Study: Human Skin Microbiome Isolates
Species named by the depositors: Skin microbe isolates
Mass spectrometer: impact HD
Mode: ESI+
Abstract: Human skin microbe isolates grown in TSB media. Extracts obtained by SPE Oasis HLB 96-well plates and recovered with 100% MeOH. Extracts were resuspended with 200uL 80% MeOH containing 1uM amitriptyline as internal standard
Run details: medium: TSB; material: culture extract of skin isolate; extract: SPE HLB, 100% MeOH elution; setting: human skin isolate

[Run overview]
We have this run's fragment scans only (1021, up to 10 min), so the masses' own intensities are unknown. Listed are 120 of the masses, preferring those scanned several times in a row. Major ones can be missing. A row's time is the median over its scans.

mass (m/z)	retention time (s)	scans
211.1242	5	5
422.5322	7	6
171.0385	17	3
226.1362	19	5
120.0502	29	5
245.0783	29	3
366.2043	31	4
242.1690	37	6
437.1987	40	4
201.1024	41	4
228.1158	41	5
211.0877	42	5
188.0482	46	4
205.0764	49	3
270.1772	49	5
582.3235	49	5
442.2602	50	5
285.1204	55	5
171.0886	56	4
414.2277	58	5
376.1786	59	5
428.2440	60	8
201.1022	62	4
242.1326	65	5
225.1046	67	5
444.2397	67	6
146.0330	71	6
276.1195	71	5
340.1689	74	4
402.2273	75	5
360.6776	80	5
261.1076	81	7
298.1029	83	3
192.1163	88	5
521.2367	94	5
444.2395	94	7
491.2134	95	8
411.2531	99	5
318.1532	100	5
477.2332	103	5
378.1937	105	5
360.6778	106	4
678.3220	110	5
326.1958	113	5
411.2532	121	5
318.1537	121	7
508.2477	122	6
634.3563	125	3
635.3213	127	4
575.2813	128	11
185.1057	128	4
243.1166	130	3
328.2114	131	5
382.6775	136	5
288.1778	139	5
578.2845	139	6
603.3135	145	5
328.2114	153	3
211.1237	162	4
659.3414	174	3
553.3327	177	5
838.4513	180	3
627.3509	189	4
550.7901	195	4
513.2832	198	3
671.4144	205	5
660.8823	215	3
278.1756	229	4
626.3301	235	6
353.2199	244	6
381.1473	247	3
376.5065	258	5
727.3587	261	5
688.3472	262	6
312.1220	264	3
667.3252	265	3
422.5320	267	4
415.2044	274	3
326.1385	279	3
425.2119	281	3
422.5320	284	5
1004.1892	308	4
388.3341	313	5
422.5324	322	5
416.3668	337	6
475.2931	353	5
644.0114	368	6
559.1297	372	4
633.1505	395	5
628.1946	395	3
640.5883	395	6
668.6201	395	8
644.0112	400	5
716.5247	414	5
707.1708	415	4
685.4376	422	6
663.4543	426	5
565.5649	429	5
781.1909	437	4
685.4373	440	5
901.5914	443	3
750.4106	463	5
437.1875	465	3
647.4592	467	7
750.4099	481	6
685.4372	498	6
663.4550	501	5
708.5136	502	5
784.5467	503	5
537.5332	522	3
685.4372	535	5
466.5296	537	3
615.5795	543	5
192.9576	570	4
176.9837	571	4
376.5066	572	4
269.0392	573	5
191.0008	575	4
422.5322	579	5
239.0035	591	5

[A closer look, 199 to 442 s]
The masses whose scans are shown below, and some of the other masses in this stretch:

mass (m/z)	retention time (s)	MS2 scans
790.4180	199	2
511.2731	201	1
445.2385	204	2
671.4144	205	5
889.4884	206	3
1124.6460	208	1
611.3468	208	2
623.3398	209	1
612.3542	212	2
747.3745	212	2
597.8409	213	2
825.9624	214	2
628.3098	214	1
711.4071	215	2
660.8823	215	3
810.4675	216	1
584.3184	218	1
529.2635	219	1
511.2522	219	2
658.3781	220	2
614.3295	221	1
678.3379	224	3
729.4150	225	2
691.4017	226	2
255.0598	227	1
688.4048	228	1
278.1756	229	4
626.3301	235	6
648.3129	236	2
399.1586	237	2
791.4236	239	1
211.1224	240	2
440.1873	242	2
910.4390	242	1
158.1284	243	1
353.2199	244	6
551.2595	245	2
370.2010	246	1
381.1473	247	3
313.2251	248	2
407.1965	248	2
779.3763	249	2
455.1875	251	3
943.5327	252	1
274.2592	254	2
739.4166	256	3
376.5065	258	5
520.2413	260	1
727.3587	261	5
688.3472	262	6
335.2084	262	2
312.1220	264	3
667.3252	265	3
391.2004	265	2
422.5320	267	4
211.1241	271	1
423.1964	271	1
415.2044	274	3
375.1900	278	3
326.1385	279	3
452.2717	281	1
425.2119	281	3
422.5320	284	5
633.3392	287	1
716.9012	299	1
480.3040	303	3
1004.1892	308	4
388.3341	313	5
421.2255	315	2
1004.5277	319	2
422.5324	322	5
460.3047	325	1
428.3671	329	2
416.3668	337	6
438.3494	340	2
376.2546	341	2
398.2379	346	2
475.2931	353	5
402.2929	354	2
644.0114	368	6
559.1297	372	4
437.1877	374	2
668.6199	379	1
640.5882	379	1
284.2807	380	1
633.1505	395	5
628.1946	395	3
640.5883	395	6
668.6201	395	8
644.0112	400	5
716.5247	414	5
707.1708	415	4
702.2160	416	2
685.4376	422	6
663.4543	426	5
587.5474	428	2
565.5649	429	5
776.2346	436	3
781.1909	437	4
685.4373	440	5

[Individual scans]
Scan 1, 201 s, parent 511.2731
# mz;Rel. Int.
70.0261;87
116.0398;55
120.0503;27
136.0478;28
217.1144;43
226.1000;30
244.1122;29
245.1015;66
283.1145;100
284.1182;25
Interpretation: Not annotated.

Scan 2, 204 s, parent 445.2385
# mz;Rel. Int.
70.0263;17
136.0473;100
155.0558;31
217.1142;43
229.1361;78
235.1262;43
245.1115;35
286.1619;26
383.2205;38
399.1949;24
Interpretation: Likely magnesium adduct ion: MgC17H38N2O8Na+. (p = 0.53)

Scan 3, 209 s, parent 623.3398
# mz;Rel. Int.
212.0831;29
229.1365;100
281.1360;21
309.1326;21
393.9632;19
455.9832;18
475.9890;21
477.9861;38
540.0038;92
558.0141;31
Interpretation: No annotation.

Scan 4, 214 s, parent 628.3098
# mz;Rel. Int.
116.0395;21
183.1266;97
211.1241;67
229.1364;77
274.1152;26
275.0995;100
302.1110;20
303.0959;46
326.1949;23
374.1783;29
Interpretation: Unassigned.

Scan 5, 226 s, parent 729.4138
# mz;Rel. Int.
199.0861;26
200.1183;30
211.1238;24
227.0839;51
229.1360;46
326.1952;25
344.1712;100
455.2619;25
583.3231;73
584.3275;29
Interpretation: Not annotated.

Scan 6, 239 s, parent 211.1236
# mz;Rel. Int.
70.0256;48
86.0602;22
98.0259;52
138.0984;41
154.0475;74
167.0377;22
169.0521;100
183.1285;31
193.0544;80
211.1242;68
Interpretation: Losses from the precursor: CO to 183.1285.

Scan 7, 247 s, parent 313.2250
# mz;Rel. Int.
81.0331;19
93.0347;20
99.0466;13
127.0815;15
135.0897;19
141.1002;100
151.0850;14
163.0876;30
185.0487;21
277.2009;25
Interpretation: By mass alone: 81.0331 C5H5O+.

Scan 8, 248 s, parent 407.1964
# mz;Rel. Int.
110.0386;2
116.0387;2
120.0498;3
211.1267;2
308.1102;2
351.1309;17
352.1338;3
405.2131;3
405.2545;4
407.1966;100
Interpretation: Unassigned.

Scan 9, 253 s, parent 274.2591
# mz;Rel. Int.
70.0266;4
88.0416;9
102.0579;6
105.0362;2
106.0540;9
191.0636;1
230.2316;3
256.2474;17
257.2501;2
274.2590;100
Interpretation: Losses from the precursor: H2O to 256.2474.

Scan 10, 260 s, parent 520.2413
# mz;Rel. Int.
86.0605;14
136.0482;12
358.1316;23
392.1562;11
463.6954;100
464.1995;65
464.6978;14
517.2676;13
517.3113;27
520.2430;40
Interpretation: By mass alone: 86.0605 C4H8NO+.

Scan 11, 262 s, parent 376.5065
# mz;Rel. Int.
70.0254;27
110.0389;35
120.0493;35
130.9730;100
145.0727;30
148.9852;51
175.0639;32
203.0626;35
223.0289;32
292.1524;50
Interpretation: Reads as inorganic or metal-containing ion. This scan alone may not settle the call. (p = 0.77)

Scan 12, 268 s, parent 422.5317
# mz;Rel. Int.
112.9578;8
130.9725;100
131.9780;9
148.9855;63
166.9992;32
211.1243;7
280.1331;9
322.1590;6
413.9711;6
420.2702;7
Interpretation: Reads as inorganic or metal-containing ion. (p = 0.80)

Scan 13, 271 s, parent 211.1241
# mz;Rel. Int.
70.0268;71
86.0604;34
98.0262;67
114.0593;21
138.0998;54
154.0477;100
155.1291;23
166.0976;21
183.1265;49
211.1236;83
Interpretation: Unknown.

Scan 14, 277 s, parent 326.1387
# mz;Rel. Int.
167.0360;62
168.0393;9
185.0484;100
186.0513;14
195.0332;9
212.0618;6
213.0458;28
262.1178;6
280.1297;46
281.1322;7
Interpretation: Ion C19H20NO4+, likely [M+H]+ of C19H19NO4; structure open.

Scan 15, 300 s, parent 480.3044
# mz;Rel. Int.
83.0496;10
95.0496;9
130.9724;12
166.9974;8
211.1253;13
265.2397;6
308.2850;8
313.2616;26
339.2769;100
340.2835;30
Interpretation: By mass alone: 95.0496 C6H7O+, 83.0496 C5H7O+.

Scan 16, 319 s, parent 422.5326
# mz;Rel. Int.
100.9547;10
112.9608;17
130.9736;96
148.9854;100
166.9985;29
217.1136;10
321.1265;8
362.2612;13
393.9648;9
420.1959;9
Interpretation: Reads as inorganic or metal-containing ion. (p = 0.80)

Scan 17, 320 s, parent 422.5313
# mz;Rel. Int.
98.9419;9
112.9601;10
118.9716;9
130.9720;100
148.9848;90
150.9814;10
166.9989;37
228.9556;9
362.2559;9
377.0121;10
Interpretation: Reads as inorganic or metal-containing ion. (p = 0.80)

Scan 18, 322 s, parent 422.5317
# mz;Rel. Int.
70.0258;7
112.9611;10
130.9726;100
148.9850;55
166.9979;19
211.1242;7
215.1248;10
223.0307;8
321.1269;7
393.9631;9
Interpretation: Reads as inorganic or metal-containing ion. (p = 0.80)

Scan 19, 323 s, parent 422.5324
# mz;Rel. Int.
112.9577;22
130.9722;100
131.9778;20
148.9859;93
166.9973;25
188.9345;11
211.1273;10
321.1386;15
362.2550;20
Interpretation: Reads as inorganic or metal-containing ion. This scan alone may not settle the call. (p = 0.78)

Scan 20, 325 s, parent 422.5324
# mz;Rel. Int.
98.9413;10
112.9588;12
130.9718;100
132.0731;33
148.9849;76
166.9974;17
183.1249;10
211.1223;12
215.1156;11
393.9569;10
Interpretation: Reads as inorganic or metal-containing ion. This scan alone may not settle the call. (p = 0.78)

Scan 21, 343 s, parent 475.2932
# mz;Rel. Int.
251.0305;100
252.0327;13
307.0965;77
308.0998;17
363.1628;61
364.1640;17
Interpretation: Tentative composition C26H35N8O+. Another ion of the same compound would help confirm this. Some main peaks are unassigned, so the spectrum may be mixed.

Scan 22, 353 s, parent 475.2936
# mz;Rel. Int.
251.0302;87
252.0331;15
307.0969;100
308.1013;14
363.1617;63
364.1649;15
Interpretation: Tentative composition C26H35N8O+. Another ion of the same compound would help confirm this. Some main peaks are unassigned, so the spectrum may be mixed.

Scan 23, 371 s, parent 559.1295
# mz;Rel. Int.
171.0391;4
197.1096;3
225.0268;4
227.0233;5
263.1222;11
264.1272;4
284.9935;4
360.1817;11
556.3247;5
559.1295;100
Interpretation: Tentative composition C26H25ClN6NaO3S+. This scan alone may not settle the call. (p = 0.69).
Chance of each structure for C26H25ClN6O3S [M+Na]+:
N#CCCN(C1CCCC1)S(=O)(=O)c1ccc(Nc2ncc3c(n2)-c2ccc(Cl)cc2NC(=O)C3)cc1 8%
[C-]#[N+]CCN(C1CCCC1)S(=O)(=O)c1ccc(Nc2ncc3c(n2)-c2ccc(Cl)cc2NC(=O)C3)cc1 3%
none of these 89%
Assigned peaks:
m/z 559.1295 C26H25ClN6NaO3S+ precursor
m/z 360.1817 C21H22N5O+
m/z 197.1096 C12H18Cl+

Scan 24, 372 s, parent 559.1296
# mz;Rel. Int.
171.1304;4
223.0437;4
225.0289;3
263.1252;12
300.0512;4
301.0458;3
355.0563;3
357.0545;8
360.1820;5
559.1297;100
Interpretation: Tentative composition C26H25ClN6NaO3S+. This scan alone may not settle the call. (p = 0.69).
Chance of each structure for C26H25ClN6O3S [M+Na]+:
N#CCCN(C1CCCC1)S(=O)(=O)c1ccc(Nc2ncc3c(n2)-c2ccc(Cl)cc2NC(=O)C3)cc1 8%
[C-]#[N+]CCN(C1CCCC1)S(=O)(=O)c1ccc(Nc2ncc3c(n2)-c2ccc(Cl)cc2NC(=O)C3)cc1 3%
none of these 89%
Assigned peaks:
m/z 559.1297 C26H25ClN6NaO3S+ precursor
m/z 360.1820 C21H22N5O+

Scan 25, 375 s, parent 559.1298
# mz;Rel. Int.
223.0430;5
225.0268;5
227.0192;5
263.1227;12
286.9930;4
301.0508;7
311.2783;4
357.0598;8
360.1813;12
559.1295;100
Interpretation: Tentative composition C26H25ClN6NaO3S+. This scan alone may not settle the call. (p = 0.69).
Chance of each structure for C26H25ClN6O3S [M+Na]+:
N#CCCN(C1CCCC1)S(=O)(=O)c1ccc(Nc2ncc3c(n2)-c2ccc(Cl)cc2NC(=O)C3)cc1 8%
[C-]#[N+]CCN(C1CCCC1)S(=O)(=O)c1ccc(Nc2ncc3c(n2)-c2ccc(Cl)cc2NC(=O)C3)cc1 3%
none of these 89%
Assigned peaks:
m/z 559.1295 C26H25ClN6NaO3S+ precursor
m/z 360.1813 C21H22N5O+
m/z 223.0430 C11H11O3S+

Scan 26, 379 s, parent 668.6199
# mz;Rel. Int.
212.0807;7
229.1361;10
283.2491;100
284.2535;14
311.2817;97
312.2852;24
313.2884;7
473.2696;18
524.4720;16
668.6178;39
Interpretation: Tentative composition C41H82NO5+. This scan alone may not settle the call.

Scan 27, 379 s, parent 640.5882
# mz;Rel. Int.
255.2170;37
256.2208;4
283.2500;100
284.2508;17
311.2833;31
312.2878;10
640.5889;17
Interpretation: Tentative composition C39H78NO5+. (p = 0.69)

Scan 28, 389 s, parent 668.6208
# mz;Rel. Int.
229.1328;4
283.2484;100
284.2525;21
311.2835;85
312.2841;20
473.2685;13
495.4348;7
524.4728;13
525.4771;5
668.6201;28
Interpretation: Tentative composition C41H82NO5+. This scan alone may not settle the call.

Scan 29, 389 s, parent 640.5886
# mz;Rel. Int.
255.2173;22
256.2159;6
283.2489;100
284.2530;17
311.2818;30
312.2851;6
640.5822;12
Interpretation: Tentative composition C39H78NO5+.

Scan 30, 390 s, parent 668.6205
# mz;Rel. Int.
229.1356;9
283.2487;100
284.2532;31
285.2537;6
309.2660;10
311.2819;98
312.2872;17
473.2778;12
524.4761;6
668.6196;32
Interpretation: Tentative composition C41H82NO5+. This scan alone may not settle the call.

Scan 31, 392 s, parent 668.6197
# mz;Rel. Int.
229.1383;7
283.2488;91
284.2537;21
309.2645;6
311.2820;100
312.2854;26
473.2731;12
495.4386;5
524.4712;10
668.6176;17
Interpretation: Tentative composition C41H82NO5+. This scan alone may not settle the call.

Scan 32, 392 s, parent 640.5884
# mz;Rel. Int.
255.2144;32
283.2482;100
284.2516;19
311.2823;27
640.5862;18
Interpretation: Tentative composition C39H78NO5+.

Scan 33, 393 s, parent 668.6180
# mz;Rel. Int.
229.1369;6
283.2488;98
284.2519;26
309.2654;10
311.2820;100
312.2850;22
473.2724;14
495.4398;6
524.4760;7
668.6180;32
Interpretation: Tentative composition C41H82NO5+. This scan alone may not settle the call.

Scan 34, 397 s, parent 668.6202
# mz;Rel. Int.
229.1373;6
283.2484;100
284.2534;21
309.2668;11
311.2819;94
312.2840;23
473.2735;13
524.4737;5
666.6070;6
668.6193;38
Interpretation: Tentative composition C41H82NO5+. This scan alone may not settle the call.

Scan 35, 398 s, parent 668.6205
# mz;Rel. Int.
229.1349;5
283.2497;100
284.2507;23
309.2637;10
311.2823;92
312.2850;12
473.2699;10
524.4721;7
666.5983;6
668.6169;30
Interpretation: Tentative composition C41H82NO5+. This scan alone may not settle the call. (p = 0.75)

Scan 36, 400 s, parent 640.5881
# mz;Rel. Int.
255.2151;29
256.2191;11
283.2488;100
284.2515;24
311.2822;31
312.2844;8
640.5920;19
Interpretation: Tentative composition C39H78NO5+.

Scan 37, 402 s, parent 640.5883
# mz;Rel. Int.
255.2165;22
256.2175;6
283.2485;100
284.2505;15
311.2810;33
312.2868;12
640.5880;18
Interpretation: Tentative composition C39H78NO5+.

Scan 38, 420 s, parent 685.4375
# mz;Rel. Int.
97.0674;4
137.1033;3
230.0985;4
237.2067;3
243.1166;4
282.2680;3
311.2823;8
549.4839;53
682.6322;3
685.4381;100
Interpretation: Composition C42H63NaO4P+; not identified further. Another ion of the same compound would help confirm this.

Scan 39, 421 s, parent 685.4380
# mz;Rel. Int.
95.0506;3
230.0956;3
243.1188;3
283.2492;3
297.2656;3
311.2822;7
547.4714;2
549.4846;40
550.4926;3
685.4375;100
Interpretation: Tentative composition C37H67O7P2+. This scan alone may not settle the call.

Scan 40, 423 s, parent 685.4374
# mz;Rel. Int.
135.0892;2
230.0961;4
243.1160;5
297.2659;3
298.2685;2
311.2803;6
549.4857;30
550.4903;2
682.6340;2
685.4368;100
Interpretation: Tentative composition C37H67O7P2+. This scan alone may not settle the call.

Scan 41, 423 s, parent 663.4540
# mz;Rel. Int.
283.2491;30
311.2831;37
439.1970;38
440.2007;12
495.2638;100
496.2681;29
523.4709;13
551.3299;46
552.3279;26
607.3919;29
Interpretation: Likely Tris(2,4-di-tert-butylphenyl)phosphate, CC(C)(C)c1ccc(OP(=O)(Oc2ccc(C(C)(C)C)cc2C(C)(C)C)Oc2ccc(C(C)(C)C)cc2C(C)(C)C)c(C(C)(C)C)c1 (C42H63O4P, [M+H]+). Some main peaks are unassigned, so the spectrum may be mixed.

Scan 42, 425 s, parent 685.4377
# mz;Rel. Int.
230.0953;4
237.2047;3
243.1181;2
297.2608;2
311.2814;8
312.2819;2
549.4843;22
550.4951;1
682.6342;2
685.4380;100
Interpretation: Comes out with scan 41, and the two masses fit one molecule, C42H63O4P, as [M+H]+ there and [M+Na]+ here. Without that clue: Tentative composition C37H67O7P2+. This scan alone may not settle the call.

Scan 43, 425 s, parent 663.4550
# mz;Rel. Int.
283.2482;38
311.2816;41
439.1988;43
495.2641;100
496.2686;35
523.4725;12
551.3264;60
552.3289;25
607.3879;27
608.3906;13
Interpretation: Composition C42H64O4P+; not identified further. This scan alone may not settle the call. Some main peaks are unassigned, so the spectrum may be mixed.

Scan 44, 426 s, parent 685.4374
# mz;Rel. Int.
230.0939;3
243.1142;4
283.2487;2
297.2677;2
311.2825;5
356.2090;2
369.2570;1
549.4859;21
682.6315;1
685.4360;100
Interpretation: Appears at about the same time as scan 41, and together they fit one molecule, C42H63O4P, as [M+H]+ there and [M+Na]+ here. Going by this scan only: Tentative composition C37H67O7P2+. This scan alone may not settle the call. (p = 0.86).
Assigned peaks:
m/z 685.4360 C37H67O7P2+ precursor
m/z 549.4859 C35H65O4+
m/z 369.2570 C28H33+
m/z 243.1142 C12H20O3P+
m/z 230.0939 C14H14O3+•

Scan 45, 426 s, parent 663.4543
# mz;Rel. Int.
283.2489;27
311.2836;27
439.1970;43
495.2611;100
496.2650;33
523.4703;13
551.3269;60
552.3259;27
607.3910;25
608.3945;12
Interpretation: Composition C42H64O4P+; not identified further. This scan alone may not settle the call.

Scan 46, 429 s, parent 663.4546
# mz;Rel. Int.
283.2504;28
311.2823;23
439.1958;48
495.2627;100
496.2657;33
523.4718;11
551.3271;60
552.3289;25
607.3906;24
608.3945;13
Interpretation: Composition C42H64O4P+; not identified further. This scan alone may not settle the call.

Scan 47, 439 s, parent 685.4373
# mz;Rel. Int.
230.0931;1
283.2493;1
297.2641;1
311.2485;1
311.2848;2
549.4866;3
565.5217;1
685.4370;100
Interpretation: Tentative composition C37H67O7P2+. This scan alone may not settle the call.

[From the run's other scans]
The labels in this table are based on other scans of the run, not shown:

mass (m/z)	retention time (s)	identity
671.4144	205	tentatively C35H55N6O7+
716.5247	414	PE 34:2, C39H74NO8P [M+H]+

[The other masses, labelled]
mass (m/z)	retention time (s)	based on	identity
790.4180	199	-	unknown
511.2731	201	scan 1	unknown
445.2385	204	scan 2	probably a magnesium adduct ion
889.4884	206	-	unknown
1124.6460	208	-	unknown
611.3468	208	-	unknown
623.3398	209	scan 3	unknown
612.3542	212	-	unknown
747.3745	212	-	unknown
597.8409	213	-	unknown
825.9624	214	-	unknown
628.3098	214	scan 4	unknown
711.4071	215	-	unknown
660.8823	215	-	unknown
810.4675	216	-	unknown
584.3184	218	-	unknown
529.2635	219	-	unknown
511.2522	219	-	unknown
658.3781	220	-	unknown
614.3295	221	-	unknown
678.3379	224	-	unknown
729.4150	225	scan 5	unknown
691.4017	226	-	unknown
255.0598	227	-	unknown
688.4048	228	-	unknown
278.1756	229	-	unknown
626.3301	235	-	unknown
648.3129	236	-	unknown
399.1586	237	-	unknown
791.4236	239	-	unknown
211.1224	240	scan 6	unknown
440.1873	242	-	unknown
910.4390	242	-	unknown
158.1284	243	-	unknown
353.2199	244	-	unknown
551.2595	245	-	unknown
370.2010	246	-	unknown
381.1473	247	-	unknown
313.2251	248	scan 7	unknown
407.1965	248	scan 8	unknown
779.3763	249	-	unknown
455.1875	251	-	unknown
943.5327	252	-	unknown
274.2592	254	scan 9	unknown
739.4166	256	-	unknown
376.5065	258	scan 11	probably an inorganic or metal-containing ion
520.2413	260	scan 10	unknown
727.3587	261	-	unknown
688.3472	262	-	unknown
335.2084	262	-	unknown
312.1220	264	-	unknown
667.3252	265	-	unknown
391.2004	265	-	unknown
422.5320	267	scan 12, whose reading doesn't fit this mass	unknown
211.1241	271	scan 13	unknown
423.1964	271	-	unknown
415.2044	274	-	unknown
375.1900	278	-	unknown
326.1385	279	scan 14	probably C19H19NO4 [M+H]+
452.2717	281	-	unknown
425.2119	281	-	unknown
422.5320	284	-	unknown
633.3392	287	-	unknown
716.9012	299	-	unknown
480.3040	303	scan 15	unknown
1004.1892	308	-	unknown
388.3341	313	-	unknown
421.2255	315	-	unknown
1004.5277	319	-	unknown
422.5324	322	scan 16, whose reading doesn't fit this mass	unknown
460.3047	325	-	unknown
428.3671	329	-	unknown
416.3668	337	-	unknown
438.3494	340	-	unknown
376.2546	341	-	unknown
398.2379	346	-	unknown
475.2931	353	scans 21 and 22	tentatively C26H35N8O+ (the spectrum may be mixed)
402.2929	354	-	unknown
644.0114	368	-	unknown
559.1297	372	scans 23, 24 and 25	tentatively C26H25ClN6NaO3S+
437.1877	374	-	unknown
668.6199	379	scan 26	tentatively C41H82NO5+
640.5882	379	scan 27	tentatively C39H78NO5+
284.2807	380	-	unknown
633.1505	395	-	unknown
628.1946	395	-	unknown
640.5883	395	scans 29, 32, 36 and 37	tentatively C39H78NO5+
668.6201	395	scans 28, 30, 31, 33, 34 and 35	tentatively C41H82NO5+
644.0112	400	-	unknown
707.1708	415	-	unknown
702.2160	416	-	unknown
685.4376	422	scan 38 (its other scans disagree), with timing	probably [M+Na]+ of the molecule that gives 663.4543 (likely Tris(2,4-di-tert-butylphenyl)phosphate), usually a lab contaminant
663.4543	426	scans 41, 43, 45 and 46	likely Tris(2,4-di-tert-butylphenyl)phosphate, C42H63O4P [M+H]+ (the spectrum may be mixed), usually a lab contaminant
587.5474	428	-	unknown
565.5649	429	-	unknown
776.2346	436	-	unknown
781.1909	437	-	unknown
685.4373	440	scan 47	tentatively C37H67O7P2+

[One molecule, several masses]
- At 426 s, 2 masses probably come from one molecule, likely Tris(2,4-di-tert-butylphenyl)phosphate (C42H63O4P), usually a lab contaminant: 663.4543 [M+H]+ and 685.4376 [M+Na]+.